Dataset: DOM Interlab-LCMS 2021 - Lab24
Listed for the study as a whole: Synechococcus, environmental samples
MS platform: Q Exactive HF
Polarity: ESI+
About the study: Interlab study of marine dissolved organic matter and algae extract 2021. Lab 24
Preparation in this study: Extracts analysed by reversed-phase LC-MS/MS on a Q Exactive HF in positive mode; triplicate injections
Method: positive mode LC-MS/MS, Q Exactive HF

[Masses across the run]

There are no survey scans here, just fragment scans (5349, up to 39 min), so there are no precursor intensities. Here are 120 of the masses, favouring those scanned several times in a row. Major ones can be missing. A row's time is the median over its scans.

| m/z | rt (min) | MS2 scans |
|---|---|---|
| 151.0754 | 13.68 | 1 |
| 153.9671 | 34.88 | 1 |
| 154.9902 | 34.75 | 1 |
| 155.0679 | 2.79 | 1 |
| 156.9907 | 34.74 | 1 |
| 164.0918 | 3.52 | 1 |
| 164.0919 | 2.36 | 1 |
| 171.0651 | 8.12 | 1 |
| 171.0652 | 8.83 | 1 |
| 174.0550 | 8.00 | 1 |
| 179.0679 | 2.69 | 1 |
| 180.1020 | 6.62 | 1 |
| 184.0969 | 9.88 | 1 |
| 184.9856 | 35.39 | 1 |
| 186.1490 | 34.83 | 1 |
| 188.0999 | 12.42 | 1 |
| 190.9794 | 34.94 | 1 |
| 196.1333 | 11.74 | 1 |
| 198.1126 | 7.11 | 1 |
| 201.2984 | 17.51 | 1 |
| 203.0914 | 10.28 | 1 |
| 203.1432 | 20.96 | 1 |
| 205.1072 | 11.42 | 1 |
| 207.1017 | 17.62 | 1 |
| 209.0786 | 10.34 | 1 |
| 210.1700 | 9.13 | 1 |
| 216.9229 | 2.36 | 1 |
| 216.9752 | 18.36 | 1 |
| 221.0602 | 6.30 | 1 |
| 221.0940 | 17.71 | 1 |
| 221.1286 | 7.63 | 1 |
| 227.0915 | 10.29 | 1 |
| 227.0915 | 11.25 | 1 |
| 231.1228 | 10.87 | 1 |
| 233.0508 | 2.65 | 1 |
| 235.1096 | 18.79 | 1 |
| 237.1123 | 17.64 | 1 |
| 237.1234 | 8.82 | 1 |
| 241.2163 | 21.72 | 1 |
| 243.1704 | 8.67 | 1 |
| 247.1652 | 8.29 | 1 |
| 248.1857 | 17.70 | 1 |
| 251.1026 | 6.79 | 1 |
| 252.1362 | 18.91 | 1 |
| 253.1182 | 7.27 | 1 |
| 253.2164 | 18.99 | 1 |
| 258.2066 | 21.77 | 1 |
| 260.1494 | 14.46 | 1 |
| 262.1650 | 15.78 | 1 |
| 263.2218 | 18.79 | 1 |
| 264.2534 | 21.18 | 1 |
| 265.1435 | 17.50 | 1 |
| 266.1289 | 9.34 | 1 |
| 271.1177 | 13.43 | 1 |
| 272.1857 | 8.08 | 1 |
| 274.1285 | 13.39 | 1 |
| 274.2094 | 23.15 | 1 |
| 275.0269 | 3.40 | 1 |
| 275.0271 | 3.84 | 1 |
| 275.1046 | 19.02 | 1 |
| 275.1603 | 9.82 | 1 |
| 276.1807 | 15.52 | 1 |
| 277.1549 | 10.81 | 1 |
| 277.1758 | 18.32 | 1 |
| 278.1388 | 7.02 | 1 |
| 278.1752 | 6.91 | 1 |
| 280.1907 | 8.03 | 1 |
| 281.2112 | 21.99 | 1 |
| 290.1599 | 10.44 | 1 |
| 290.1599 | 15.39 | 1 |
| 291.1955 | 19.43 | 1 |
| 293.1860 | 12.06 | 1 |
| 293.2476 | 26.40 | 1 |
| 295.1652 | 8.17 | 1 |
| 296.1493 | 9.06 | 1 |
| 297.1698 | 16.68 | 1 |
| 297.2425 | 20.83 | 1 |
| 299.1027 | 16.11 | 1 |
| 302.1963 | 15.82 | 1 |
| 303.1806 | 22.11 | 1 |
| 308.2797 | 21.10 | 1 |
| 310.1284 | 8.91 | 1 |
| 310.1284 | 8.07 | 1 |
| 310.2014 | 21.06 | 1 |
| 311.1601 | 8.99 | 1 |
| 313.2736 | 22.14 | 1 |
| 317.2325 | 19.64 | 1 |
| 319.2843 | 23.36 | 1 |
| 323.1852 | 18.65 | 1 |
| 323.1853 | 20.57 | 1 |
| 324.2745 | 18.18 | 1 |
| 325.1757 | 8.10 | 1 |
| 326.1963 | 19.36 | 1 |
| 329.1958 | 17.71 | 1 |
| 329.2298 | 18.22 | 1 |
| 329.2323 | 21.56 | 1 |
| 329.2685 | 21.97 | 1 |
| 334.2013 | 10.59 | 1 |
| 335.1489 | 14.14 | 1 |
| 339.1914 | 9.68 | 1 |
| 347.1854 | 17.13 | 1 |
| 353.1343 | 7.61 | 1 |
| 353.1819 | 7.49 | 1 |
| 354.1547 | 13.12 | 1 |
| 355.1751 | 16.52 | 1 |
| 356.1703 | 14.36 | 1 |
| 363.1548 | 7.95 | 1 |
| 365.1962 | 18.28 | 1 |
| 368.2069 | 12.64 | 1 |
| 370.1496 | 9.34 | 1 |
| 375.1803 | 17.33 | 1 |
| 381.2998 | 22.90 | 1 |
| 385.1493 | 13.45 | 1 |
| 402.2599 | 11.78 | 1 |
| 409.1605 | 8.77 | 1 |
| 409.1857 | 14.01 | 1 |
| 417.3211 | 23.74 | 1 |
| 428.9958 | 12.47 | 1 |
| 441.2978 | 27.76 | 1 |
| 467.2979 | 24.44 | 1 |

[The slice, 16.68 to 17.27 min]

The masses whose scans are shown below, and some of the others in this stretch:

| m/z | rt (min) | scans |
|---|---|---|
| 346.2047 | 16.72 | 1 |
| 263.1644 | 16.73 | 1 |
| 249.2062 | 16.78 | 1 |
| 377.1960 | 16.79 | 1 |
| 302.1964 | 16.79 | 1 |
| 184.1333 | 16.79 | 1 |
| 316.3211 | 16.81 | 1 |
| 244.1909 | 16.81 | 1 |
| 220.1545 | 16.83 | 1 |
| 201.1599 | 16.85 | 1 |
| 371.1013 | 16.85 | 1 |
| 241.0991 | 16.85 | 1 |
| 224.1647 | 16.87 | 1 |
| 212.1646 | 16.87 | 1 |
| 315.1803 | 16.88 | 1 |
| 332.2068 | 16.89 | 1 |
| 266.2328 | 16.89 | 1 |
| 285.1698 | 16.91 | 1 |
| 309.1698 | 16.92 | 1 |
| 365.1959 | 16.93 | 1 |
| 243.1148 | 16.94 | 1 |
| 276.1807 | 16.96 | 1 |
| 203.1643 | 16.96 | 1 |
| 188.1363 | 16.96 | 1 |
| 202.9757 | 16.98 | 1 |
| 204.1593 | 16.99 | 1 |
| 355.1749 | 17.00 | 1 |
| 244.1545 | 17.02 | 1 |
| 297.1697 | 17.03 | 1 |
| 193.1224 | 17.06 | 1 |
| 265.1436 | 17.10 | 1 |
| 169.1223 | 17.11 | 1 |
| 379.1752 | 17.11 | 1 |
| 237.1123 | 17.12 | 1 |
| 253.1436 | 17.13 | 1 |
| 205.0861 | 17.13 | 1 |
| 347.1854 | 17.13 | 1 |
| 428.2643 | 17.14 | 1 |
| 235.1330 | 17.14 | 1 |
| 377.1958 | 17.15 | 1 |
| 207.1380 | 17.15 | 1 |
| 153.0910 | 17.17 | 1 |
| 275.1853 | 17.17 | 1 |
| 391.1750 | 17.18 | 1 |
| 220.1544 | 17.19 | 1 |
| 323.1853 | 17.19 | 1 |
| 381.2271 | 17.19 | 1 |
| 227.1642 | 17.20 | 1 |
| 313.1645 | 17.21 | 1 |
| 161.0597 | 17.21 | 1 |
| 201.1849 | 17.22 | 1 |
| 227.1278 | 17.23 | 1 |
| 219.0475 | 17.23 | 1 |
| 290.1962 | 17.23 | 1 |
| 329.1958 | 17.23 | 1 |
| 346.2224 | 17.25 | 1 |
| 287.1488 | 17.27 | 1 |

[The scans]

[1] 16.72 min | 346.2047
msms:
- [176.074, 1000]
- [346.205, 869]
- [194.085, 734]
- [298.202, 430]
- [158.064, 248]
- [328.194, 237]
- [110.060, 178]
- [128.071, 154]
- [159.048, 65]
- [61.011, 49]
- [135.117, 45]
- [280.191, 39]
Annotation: Tentative composition C17H32NO4S+. Confidence 0.87.
Peaks:
61.011: C2H5S+
110.060: C6H8NO+
128.071: C6H10NO2+
135.117: C10H15+
158.064: C7H12NOS+ (C10H20O3 lost)
159.048: C7H11O2S+ (C10H21NO2 lost)
176.074: C7H14NO2S+ (C10H18O2 lost)
194.085: C7H16NO3S+ (C10H16O lost)
298.202: C16H28NO4+ (CH4S lost)
328.194: C17H30NO3S+ (H2O lost)
346.205: precursor

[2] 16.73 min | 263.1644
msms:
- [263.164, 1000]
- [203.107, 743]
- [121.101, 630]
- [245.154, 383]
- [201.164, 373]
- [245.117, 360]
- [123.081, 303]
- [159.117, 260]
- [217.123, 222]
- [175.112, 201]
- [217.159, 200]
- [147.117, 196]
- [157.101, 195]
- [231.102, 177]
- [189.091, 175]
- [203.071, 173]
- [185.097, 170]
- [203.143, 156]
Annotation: The ion is C16H23O3+. Confidence 1.00.
Peaks:
121.101: C9H13+ (C7H10O3 lost)
123.081: C8H11O+ (C8H12O2 lost)
147.117: C11H15+ (C5H8O3 lost)
157.101: C12H13+ (C4H10O3 lost)
159.117: C12H15+ (C4H8O3 lost)
175.112: C12H15O+ (C4H8O2 lost)
185.097: C13H13O+
189.091: C12H13O2+ (C4H10O lost)
201.164: C15H21+ (CH2O3 lost)
203.107: C13H15O2+ (C3H8O lost)
203.143: C14H19O+ (C2H4O2 lost)
217.123: C14H17O2+ (C2H6O lost)
217.159: C15H21O+ (CH2O2 lost)
245.154: C16H21O2+ (H2O lost)
263.164: precursor

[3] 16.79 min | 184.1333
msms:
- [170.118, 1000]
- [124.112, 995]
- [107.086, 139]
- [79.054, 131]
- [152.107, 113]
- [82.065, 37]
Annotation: The ion is C10H18NO2+. Confidence 1.00.
Peaks:
79.054: C6H7+ (C4H11NO2 lost)
107.086: C8H11+ (C2H7NO2 lost)
124.112: C8H14N+ (C2H4O2 lost)
152.107: C9H14NO+ (CH4O lost)
170.118: C9H16NO2+ (CH2 lost)

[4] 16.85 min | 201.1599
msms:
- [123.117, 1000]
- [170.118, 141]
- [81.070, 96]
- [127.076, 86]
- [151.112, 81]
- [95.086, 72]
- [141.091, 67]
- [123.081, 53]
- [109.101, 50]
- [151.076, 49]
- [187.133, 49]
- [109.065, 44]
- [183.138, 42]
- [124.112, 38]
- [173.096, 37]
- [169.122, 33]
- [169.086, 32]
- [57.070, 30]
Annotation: Tentative composition C10H21N2O2+. Confidence 0.84.
Peaks:
81.070: C6H9+ (C4H12N2O2 lost)
95.086: C7H11+ (C3H10N2O2 lost)
109.065: C7H9O+
109.101: C8H13+ (C2H8N2O2 lost)
123.081: C8H11O+
123.117: C9H15+ (CH6N2O2 lost)
127.076: C7H11O2+ (C3H10N2 lost)
141.091: C8H13O2+ (C2H8N2 lost)
170.118: C9H16NO2+ (CH5N lost)

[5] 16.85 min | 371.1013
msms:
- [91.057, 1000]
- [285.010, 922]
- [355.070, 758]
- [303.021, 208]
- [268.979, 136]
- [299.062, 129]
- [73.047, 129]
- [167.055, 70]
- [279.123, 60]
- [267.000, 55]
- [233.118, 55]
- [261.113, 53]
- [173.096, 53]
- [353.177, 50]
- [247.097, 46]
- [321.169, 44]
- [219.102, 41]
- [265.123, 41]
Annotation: Reads as siloxane background ion. Confidence 0.53.

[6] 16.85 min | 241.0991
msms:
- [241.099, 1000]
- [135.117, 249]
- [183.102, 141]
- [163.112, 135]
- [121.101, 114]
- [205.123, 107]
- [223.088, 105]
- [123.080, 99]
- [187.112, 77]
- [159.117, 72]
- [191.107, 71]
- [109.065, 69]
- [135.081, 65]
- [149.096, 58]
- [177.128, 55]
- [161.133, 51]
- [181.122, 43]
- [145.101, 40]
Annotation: The ion is C13H18ClO2+. Confidence 0.99.
Peaks:
109.065: C7H9O+ (C6H9ClO lost)
121.101: C9H13+ (C4H5ClO2 lost)
123.080: C8H11O+ (C5H7ClO lost)
135.081: C9H11O+ (C4H7ClO lost)
135.117: C10H15+ (C3H3ClO2 lost)
145.101: C11H13+ (C2H5ClO2 lost)
149.096: C10H13O+ (C3H5ClO lost)
159.117: C12H15+ (CH3ClO2 lost)
161.133: C12H17+ (CHClO2 lost)
163.112: C11H15O+ (C2H3ClO lost)
177.128: C12H17O+ (CHClO lost)
181.122: C11H17O2+ (C2HCl lost)
187.112: C13H15O+
191.107: C12H15O2+ (CH3Cl lost)
205.123: C13H17O2+ (HCl lost)
223.088: C13H16ClO+ (H2O lost)
241.099: precursor

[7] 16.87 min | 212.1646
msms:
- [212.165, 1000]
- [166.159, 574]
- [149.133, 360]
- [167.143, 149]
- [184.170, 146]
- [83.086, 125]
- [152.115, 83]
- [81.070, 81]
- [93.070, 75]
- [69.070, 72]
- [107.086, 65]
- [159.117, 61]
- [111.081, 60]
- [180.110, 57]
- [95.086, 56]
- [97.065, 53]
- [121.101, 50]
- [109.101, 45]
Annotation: The ion is C12H22NO2+. Confidence 1.00.
Peaks:
69.070: C5H9+ (C7H13NO2 lost)
81.070: C6H9+ (C6H13NO2 lost)
83.086: C6H11+ (C6H11NO2 lost)
93.070: C7H9+ (C5H13NO2 lost)
95.086: C7H11+ (C5H11NO2 lost)
97.065: C6H9O+ (C6H13NO lost)
107.086: C8H11+ (C4H11NO2 lost)
109.101: C8H13+ (C4H9NO2 lost)
111.081: C7H11O+ (C5H11NO lost)
121.101: C9H13+ (C3H9NO2 lost)
149.133: C11H17+ (CH5NO2 lost)
159.117: C12H15+ (2 H2O + NH3 lost)
166.159: C11H20N+ (CH2O2 lost)
167.143: C11H19O+ (CH3NO lost)
184.170: C11H22NO+ (CO lost)
212.165: precursor

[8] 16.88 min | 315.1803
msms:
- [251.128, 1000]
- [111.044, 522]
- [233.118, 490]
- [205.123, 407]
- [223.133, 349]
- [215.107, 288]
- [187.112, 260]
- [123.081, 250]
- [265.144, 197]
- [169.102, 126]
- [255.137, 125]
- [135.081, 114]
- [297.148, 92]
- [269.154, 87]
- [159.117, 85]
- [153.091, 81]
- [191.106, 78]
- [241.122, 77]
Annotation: The ion is C16H27O6+. Confidence 0.97.
Peaks:
111.044: C6H7O2+
123.081: C8H11O+ (C8H16O5 lost)
135.081: C9H11O+ (C7H16O5 lost)
153.091: C9H13O2+ (C7H14O4 lost)
159.117: C12H15+
169.102: C13H13+
187.112: C13H15O+
205.123: C13H17O2+
215.107: C14H15O2+
223.133: C13H19O3+ (C3H8O3 lost)
233.118: C14H17O3+
251.128: C14H19O4+
265.144: C15H21O4+

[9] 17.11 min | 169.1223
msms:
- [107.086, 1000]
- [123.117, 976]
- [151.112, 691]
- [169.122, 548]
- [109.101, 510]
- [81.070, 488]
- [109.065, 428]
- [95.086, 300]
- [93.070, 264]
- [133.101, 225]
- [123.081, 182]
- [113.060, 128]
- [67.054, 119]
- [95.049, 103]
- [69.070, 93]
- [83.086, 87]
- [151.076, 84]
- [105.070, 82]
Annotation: The ion is C10H17O2+. Possibly formed in the source. Confidence 1.00.
Peaks:
67.054: C5H7+ (C5H10O2 lost)
69.070: C5H9+ (C5H8O2 lost)
81.070: C6H9+ (C4H8O2 lost)
83.086: C6H11+ (C4H6O2 lost)
93.070: C7H9+ (C3H8O2 lost)
95.049: C6H7O+ (C4H10O lost)
95.086: C7H11+ (C3H6O2 lost)
105.070: C8H9+
107.086: C8H11+ (C2H6O2 lost)
109.065: C7H9O+ (C3H8O lost)
109.101: C8H13+ (C2H4O2 lost)
113.060: C6H9O2+ (C4H8 lost)
123.081: C8H11O+ (C2H6O lost)
123.117: C9H15+ (CH2O2 lost)
133.101: C10H13+ (2 H2O lost)
151.112: C10H15O+ (H2O lost)
169.122: precursor

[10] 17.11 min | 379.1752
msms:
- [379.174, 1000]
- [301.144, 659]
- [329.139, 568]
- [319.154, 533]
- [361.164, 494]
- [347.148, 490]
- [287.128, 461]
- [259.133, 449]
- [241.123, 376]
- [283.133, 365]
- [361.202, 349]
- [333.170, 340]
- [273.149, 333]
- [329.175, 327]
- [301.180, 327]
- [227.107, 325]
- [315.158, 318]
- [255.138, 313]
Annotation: Ion C20H27O7+, likely [M+H]+ of C20H26O7; structure open. Confidence 0.90.
Peaks:
227.107: C15H15O2+ (C5H12O5 lost)
241.123: C16H17O2+ (C4H10O5 lost)
255.138: C17H19O2+ (C3H8O5 lost)
259.133: C16H19O3+ (C4H8O4 lost)
273.149: C17H21O3+ (C3H6O4 lost)
283.133: C18H19O3+
287.128: C17H19O4+ (C3H8O3 lost)
301.144: C18H21O4+ (C2H6O3 lost)
301.180: C19H25O3+ (CH2O4 lost)
319.154: C18H23O5+ (C2H4O2 lost)
329.139: C19H21O5+
333.170: C19H25O5+ (CH2O2 lost)
347.148: C19H23O6+ (CH4O lost)
361.164: C20H25O6+ (H2O lost)
379.174: precursor

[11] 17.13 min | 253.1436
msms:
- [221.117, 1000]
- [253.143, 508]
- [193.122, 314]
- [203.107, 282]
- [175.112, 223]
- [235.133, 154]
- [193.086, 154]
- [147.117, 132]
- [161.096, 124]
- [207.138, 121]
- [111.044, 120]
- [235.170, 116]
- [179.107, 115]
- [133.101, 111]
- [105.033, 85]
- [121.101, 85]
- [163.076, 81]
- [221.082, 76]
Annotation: The ion is C14H21O4+. Confidence 1.00.
Peaks:
105.033: C7H5O+ (C7H16O3 lost)
111.044: C6H7O2+ (C8H14O2 lost)
121.101: C9H13+ (C5H8O4 lost)
133.101: C10H13+ (C4H8O4 lost)
147.117: C11H15+ (C3H6O4 lost)
161.096: C11H13O+ (C3H8O3 lost)
163.076: C10H11O2+ (C4H10O2 lost)
175.112: C12H15O+ (C2H6O3 lost)
179.107: C11H15O2+ (C3H6O2 lost)
193.086: C11H13O3+ (C3H8O lost)
193.122: C12H17O2+ (C2H4O2 lost)
203.107: C13H15O2+
207.138: C13H19O2+ (CH2O2 lost)
221.117: C13H17O3+ (CH4O lost)
235.133: C14H19O3+ (H2O lost)
253.143: precursor

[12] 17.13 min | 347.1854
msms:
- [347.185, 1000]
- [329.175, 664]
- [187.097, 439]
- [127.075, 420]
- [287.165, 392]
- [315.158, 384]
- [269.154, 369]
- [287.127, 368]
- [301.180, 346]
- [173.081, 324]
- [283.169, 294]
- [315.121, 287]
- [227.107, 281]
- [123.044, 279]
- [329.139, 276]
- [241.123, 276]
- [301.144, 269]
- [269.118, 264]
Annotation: The ion is C20H27O5+. Confidence 0.99.
Peaks:
123.044: C7H7O2+
127.075: C7H11O2+
173.081: C8H13O4+ (C12H14O lost)
187.097: C9H15O4+ (C11H12O lost)
227.107: C15H15O2+ (C5H12O3 lost)
241.123: C16H17O2+ (C4H10O3 lost)
269.118: C17H17O3+
269.154: C18H21O2+ (C2H6O3 lost)
283.169: C19H23O2+ (CH2O2 + H2O lost)
287.127: C17H19O4+ (C3H8O lost)
287.165: C18H23O3+ (C2H4O2 lost)
301.144: C18H21O4+ (C2H6O lost)
301.180: C19H25O3+ (CH2O2 lost)
329.175: C20H25O4+ (H2O lost)
347.185: precursor

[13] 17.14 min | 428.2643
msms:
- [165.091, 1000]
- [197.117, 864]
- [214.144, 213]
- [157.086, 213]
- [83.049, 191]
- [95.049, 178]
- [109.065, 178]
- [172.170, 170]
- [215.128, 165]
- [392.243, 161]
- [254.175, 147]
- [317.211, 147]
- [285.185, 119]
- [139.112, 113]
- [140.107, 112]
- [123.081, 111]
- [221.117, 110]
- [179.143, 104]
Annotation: Ion C22H38NO7+, likely [M+H]+ of C22H37NO7; structure open. Confidence 0.88.
Peaks:
83.049: C5H7O+
95.049: C6H7O+
109.065: C7H9O+
123.081: C8H11O+
139.112: C9H15O+
140.107: C8H14NO+
157.086: C8H13O3+
165.091: C10H13O2+
172.170: C10H22NO+
179.143: C12H19O+
197.117: C11H17O3+
214.144: C11H20NO3+
215.128: C11H19O4+
221.117: C13H17O3+
254.175: C14H24NO3+ (C8H14O4 lost)
285.185: C19H25O2+
317.211: C20H29O3+
392.243: C22H34NO5+ (2 H2O lost)

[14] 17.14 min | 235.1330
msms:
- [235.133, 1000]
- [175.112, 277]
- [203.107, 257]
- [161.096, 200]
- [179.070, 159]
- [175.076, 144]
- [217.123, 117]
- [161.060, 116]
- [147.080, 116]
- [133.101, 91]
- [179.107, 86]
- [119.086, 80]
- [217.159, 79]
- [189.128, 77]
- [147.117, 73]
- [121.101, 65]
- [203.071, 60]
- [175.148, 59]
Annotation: The ion is C14H19O3+. Confidence 1.00.
Peaks:
119.086: C9H11+ (C5H8O3 lost)
121.101: C9H13+ (C5H6O3 lost)
133.101: C10H13+ (C4H6O3 lost)
147.080: C10H11O+ (C4H8O2 lost)
147.117: C11H15+ (C3H4O3 lost)
161.060: C10H9O2+ (C4H10O lost)
161.096: C11H13O+ (C3H6O2 lost)
175.076: C11H11O2+ (C3H8O lost)
175.112: C12H15O+ (C2H4O2 lost)
179.070: C10H11O3+ (C4H8 lost)
179.107: C11H15O2+ (C3H4O lost)
189.128: C13H17O+ (CH2O2 lost)
203.107: C13H15O2+ (CH4O lost)
217.123: C14H17O2+ (H2O lost)
235.133: precursor

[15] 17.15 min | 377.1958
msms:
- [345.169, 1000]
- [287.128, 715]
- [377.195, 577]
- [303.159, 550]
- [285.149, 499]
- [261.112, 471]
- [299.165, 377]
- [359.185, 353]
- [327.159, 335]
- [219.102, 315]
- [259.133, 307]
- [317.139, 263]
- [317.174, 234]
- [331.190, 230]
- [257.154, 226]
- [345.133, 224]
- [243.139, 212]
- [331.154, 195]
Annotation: Ion C21H29O6+, likely [M+H]+ of C21H28O6; structure open. Confidence 0.94.
Peaks:
219.102: C13H15O3+ (C8H14O3 lost)
243.139: C16H19O2+ (C5H10O4 lost)
257.154: C17H21O2+ (C4H8O4 lost)
259.133: C16H19O3+ (C5H10O3 lost)
261.112: C15H17O4+ (C6H12O2 lost)
285.149: C18H21O3+ (C3H8O3 lost)
287.128: C17H19O4+ (C4H10O2 lost)
299.165: C19H23O3+ (C2H6O3 lost)
303.159: C18H23O4+ (C3H6O2 lost)
317.139: C18H21O5+ (C3H8O lost)
317.174: C19H25O4+ (C2H4O2 lost)
327.159: C20H23O4+
331.154: C19H23O5+ (C2H6O lost)
331.190: C20H27O4+ (CH2O2 lost)
345.169: C20H25O5+ (CH4O lost)
359.185: C21H27O5+ (H2O lost)
377.195: precursor

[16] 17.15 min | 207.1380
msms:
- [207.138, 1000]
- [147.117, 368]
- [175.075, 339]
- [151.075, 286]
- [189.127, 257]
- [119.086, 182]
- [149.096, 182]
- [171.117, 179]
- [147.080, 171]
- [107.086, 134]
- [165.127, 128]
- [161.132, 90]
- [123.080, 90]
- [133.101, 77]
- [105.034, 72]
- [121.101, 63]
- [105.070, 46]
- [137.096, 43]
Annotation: The ion is C13H19O2+. Confidence 1.00.
Peaks:
105.034: C7H5O+ (C6H14O lost)
105.070: C8H9+ (C5H10O2 lost)
107.086: C8H11+ (C5H8O2 lost)
119.086: C9H11+ (C4H8O2 lost)
121.101: C9H13+ (C4H6O2 lost)
123.080: C8H11O+ (C5H8O lost)
133.101: C10H13+ (C3H6O2 lost)
137.096: C9H13O+ (C4H6O lost)
147.080: C10H11O+ (C3H8O lost)
147.117: C11H15+ (C2H4O2 lost)
149.096: C10H13O+ (C3H6O lost)
151.075: C9H11O2+ (C4H8 lost)
161.132: C12H17+ (CH2O2 lost)
165.127: C11H17O+ (C2H2O lost)
171.117: C13H15+ (2 H2O lost)
189.127: C13H17O+ (H2O lost)
207.138: precursor

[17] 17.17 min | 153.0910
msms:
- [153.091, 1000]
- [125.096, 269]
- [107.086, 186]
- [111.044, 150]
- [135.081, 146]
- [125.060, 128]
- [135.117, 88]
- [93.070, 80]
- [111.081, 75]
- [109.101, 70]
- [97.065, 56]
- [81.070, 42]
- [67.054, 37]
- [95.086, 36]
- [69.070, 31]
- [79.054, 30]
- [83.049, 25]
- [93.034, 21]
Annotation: The ion is C9H13O2+. Confidence 1.00.
Peaks:
67.054: C5H7+ (C4H6O2 lost)
69.070: C5H9+ (C4H4O2 lost)
79.054: C6H7+ (C3H6O2 lost)
81.070: C6H9+ (C3H4O2 lost)
83.049: C5H7O+ (C4H6O lost)
93.034: C6H5O+ (C3H8O lost)
93.070: C7H9+ (C2H4O2 lost)
95.086: C7H11+ (C2H2O2 lost)
97.065: C6H9O+ (C3H4O lost)
107.086: C8H11+ (CH2O2 lost)
109.101: C8H13+ (CO2 lost)
111.044: C6H7O2+ (C3H6 lost)
111.081: C7H11O+ (C2H2O lost)
125.060: C7H9O2+ (C2H4 lost)
125.096: C8H13O+ (CO lost)
135.081: C9H11O+ (H2O lost)
153.091: precursor

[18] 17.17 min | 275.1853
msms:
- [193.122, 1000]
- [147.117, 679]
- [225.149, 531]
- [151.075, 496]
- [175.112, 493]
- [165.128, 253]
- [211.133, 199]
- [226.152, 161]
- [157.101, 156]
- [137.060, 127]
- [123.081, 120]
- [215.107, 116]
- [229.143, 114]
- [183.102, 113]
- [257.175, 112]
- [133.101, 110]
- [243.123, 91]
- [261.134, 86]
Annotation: Ion C14H27O5+, likely [M+H]+ of C14H26O5; structure open. Confidence 0.98.
Peaks:
123.081: C8H11O+
133.101: C10H13+
137.060: C8H9O2+
147.117: C11H15+
151.075: C9H11O2+
157.101: C12H13+
165.128: C11H17O+
175.112: C12H15O+
193.122: C12H17O2+
211.133: C12H19O3+
225.149: C13H21O3+
229.143: C12H21O4+ (C2H6O lost)
257.175: C14H25O4+ (H2O lost)

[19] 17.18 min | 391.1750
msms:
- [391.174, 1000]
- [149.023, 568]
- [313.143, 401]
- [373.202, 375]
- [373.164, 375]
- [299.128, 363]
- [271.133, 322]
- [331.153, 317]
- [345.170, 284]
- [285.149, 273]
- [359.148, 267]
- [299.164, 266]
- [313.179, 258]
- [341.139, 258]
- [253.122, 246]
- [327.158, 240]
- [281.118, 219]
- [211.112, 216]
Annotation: Ion C21H27O7+, likely [M+H]+ of C21H26O7; structure open. Confidence 0.76.
Peaks:
149.023: C8H5O3+
211.112: C15H15O+ (C6H12O6 lost)
253.122: C17H17O2+ (C4H10O5 lost)
271.133: C17H19O3+ (C4H8O4 lost)
281.118: C18H17O3+
285.149: C18H21O3+ (C3H6O4 lost)
299.128: C18H19O4+ (C3H8O3 lost)
299.164: C19H23O3+ (C2H4O4 lost)
313.143: C19H21O4+ (C2H6O3 lost)
341.139: C20H21O5+
345.170: C20H25O5+ (CH2O2 lost)
359.148: C20H23O6+ (CH4O lost)
391.174: precursor

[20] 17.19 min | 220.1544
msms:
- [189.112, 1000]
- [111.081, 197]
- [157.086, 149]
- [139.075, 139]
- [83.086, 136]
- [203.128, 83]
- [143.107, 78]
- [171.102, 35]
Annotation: Ion C10H22NO4+, likely [M+NH4]+ of C10H18O4; structure open. Confidence 0.99. Class: Fatty Acyls.
Structure candidates for C10H18O4 [M+NH4]+, most likely first:
Dimethyl suberate, COC(=O)CCCCCCC(=O)OC 0.43
COC(=O)CCCCCCCC(=O)O 0.04
Sebacic acid, O=C(O)CCCCCCCCC(=O)O 0.03
other 0.50
Peaks:
83.086: C6H11+ (C4H11NO4 lost)
111.081: C7H11O+
139.075: C8H11O2+
143.107: C8H15O2+ (C2H7NO2 lost)
157.086: C8H13O3+
189.112: C9H17O4+ (CH5N lost)
203.128: C10H19O4+ (NH3 lost)

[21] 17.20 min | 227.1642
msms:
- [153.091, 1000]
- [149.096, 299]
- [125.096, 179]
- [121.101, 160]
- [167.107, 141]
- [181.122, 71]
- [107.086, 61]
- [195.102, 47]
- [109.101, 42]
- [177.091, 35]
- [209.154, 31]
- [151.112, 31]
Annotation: The ion is C13H23O3+. Confidence 1.00.
Peaks:
107.086: C8H11+ (C5H12O3 lost)
109.101: C8H13+ (C5H10O3 lost)
121.101: C9H13+ (C4H10O3 lost)
125.096: C8H13O+ (C5H10O2 lost)
149.096: C10H13O+
153.091: C9H13O2+ (C4H10O lost)
167.107: C10H15O2+ (C3H8O lost)
181.122: C11H17O2+ (C2H6O lost)

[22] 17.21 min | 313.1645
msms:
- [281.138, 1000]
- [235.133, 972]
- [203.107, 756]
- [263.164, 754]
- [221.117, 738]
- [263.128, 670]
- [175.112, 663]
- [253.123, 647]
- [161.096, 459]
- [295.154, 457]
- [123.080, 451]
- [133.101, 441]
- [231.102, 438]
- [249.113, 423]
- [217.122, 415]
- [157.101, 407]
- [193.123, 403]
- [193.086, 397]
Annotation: Ion C16H25O6+, likely [M+H]+ of C16H24O6; structure open. Confidence 0.87.
Peaks:
123.080: C8H11O+ (C8H14O5 lost)
133.101: C10H13+ (C6H12O6 lost)
157.101: C12H13+
161.096: C11H13O+ (C5H12O5 lost)
175.112: C12H15O+ (C4H10O5 lost)
193.086: C11H13O3+ (C5H12O3 lost)
193.123: C12H17O2+ (C4H8O4 lost)
203.107: C13H15O2+
217.122: C14H17O2+
221.117: C13H17O3+ (C3H8O3 lost)
231.102: C14H15O3+
235.133: C14H19O3+ (C2H6O3 lost)
249.113: C14H17O4+
263.128: C15H19O4+
281.138: C15H21O5+ (CH4O lost)
295.154: C16H23O5+ (H2O lost)

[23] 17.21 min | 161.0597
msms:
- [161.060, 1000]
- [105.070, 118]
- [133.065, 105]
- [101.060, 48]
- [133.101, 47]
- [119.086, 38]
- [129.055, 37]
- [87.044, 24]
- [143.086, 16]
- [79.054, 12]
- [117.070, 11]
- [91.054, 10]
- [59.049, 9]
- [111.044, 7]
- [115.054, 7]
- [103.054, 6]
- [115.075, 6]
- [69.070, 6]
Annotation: The ion is C10H9O2+. Confidence 1.00.
Peaks:
79.054: C6H7+ (C4H2O2 lost)
91.054: C7H7+ (C3H2O2 lost)
103.054: C8H7+ (C2H2O2 lost)
105.070: C8H9+ (C2O2 lost)
111.044: C6H7O2+ (C4H2 lost)
115.054: C9H7+ (CH2O2 lost)
117.070: C9H9+ (CO2 lost)
133.065: C9H9O+ (CO lost)
161.060: precursor

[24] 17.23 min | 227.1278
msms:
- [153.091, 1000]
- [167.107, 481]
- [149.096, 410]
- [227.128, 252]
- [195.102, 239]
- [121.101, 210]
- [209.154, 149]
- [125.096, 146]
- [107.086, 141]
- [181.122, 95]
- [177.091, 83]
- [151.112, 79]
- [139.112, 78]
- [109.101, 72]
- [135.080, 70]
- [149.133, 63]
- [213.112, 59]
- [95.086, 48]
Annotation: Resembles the [M+H]+ spectrum of Methyl jasmonate (CCC=CCC1C(=O)CCC1CC(=O)OC, m/z 225.1485); the precursor differs by +O -CH2. That gives C12H18O4 ([M+H]+). The scaffold is a hypothesis.
Peaks:
95.086: C7H11+ (C5H8O4 lost)
107.086: C8H11+ (C4H8O4 lost)
109.101: C8H13+ (C4H6O4 lost)
121.101: C9H13+ (C3H6O4 lost)
125.096: C8H13O+ (C4H6O3 lost)
135.080: C9H11O+ (C3H8O3 lost)
149.096: C10H13O+ (C2H6O3 lost)
149.133: C11H17+ (CH2O4 lost)
151.112: C10H15O+ (C2H4O3 lost)
153.091: C9H13O2+ (C3H6O2 lost)
167.107: C10H15O2+ (C2H4O2 lost)
177.091: C11H13O2+
195.102: C11H15O3+ (CH4O lost)
227.128: precursor

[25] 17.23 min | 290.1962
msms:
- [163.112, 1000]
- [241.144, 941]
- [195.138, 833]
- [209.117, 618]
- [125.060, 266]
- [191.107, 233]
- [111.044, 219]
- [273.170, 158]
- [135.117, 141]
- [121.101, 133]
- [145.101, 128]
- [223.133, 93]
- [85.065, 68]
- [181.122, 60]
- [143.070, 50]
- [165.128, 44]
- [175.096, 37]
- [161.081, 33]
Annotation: The ion is C14H28NO5+. Confidence 1.00.
Peaks:
85.065: C5H9O+
111.044: C6H7O2+
121.101: C9H13+
125.060: C7H9O2+
135.117: C10H15+
143.070: C7H11O3+ (C7H17NO2 lost)
145.101: C11H13+
163.112: C11H15O+
165.128: C11H17O+
181.122: C11H17O2+
191.107: C12H15O2+
195.138: C12H19O2+
209.117: C12H17O3+
223.133: C13H19O3+
241.144: C13H21O4+
273.170: C14H25O5+ (NH3 lost)

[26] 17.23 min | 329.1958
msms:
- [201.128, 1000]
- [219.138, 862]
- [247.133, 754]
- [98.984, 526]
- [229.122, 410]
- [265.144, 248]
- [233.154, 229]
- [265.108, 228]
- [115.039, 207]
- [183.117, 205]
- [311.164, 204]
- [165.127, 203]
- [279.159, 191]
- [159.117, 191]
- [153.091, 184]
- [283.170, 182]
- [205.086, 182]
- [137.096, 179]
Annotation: Ion C17H29O6+, likely [M+H]+ of C17H28O6; structure open. Confidence 0.92.
Peaks:
115.039: C5H7O3+
137.096: C9H13O+ (C8H16O5 lost)
153.091: C9H13O2+ (C8H16O4 lost)
159.117: C12H15+
165.127: C11H17O+ (C6H12O5 lost)
183.117: C14H15+
201.128: C14H17O+
219.138: C14H19O2+
229.122: C15H17O2+
233.154: C15H21O2+
247.133: C15H19O3+
265.144: C15H21O4+
279.159: C16H23O4+

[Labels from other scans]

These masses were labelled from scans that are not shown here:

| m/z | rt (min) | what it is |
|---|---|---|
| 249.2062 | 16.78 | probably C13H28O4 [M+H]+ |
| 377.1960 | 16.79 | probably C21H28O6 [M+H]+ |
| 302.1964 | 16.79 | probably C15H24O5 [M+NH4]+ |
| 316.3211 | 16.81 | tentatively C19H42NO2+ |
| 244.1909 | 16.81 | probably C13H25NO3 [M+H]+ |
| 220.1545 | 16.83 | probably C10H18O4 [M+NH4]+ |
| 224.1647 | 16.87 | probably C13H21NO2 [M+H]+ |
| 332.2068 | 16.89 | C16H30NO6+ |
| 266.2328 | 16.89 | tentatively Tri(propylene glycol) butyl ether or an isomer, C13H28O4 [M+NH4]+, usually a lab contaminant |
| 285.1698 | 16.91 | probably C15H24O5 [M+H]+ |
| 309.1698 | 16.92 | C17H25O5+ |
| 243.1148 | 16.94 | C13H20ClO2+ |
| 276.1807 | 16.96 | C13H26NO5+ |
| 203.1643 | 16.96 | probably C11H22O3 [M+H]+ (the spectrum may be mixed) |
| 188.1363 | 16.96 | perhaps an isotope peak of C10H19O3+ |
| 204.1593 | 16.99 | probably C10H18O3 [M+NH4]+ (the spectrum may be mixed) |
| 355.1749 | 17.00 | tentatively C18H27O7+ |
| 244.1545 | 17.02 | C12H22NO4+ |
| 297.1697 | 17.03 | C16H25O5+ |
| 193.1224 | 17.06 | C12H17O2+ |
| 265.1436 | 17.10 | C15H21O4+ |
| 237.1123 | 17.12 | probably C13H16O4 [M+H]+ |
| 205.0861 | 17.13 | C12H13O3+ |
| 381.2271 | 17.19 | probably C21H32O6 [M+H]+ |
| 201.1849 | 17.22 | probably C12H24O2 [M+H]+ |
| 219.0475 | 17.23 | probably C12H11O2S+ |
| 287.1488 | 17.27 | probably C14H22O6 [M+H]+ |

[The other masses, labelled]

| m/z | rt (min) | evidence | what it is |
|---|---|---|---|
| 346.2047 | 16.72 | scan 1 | tentatively C17H32NO4S+ |
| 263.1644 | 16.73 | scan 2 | C16H23O3+ |
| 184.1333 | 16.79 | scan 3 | C10H18NO2+ |
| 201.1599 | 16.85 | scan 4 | tentatively C10H21N2O2+ |
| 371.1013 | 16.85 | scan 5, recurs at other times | probably a siloxane background ion (perhaps background, or a peak's tail) |
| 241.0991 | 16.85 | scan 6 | C13H18ClO2+ |
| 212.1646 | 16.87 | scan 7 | C12H22NO2+ |
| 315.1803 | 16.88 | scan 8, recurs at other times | C16H27O6+ (perhaps background, or a peak's tail) |
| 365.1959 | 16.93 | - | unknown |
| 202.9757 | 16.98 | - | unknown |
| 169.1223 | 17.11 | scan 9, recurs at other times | C10H17O2+ (perhaps background, or a peak's tail) |
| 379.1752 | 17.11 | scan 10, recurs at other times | probably C20H26O7 [M+H]+ (perhaps background, or a peak's tail) |
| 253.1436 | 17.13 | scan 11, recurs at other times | C14H21O4+ (perhaps background, or a peak's tail) |
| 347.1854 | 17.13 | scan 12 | C20H27O5+ |
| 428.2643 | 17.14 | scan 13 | probably C22H37NO7 [M+H]+ |
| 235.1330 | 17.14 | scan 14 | C14H19O3+ |
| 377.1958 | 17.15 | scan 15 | probably C21H28O6 [M+H]+ |
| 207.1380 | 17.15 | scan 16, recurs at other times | C13H19O2+ (perhaps background, or a peak's tail) |
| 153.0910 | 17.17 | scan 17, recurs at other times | C9H13O2+ (perhaps background, or a peak's tail) |
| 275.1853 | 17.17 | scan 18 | probably C14H26O5 [M+H]+ |
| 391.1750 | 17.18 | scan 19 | probably C21H26O7 [M+H]+ |
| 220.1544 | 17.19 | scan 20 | probably C10H18O4 [M+NH4]+ |
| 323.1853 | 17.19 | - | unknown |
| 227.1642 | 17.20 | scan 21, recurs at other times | C13H23O3+ (perhaps background, or a peak's tail) |
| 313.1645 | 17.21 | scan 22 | probably C16H24O6 [M+H]+ |
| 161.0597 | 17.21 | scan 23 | C10H9O2+ |
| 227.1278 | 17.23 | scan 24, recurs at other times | probably C12H18O4 [M+H]+ (perhaps background, or a peak's tail) |
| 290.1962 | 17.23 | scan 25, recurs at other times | C14H28NO5+ (perhaps background, or a peak's tail) |
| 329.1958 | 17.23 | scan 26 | probably C17H28O6 [M+H]+ |
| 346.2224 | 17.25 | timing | probably [M+NH4]+ of the molecule that gives 329.1958 (C17H28O6) |

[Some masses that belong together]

- At 17.23 min, 2 masses probably come from one molecule, C17H28O6: 329.1958 [M+H]+ and 346.2224 [M+NH4]+.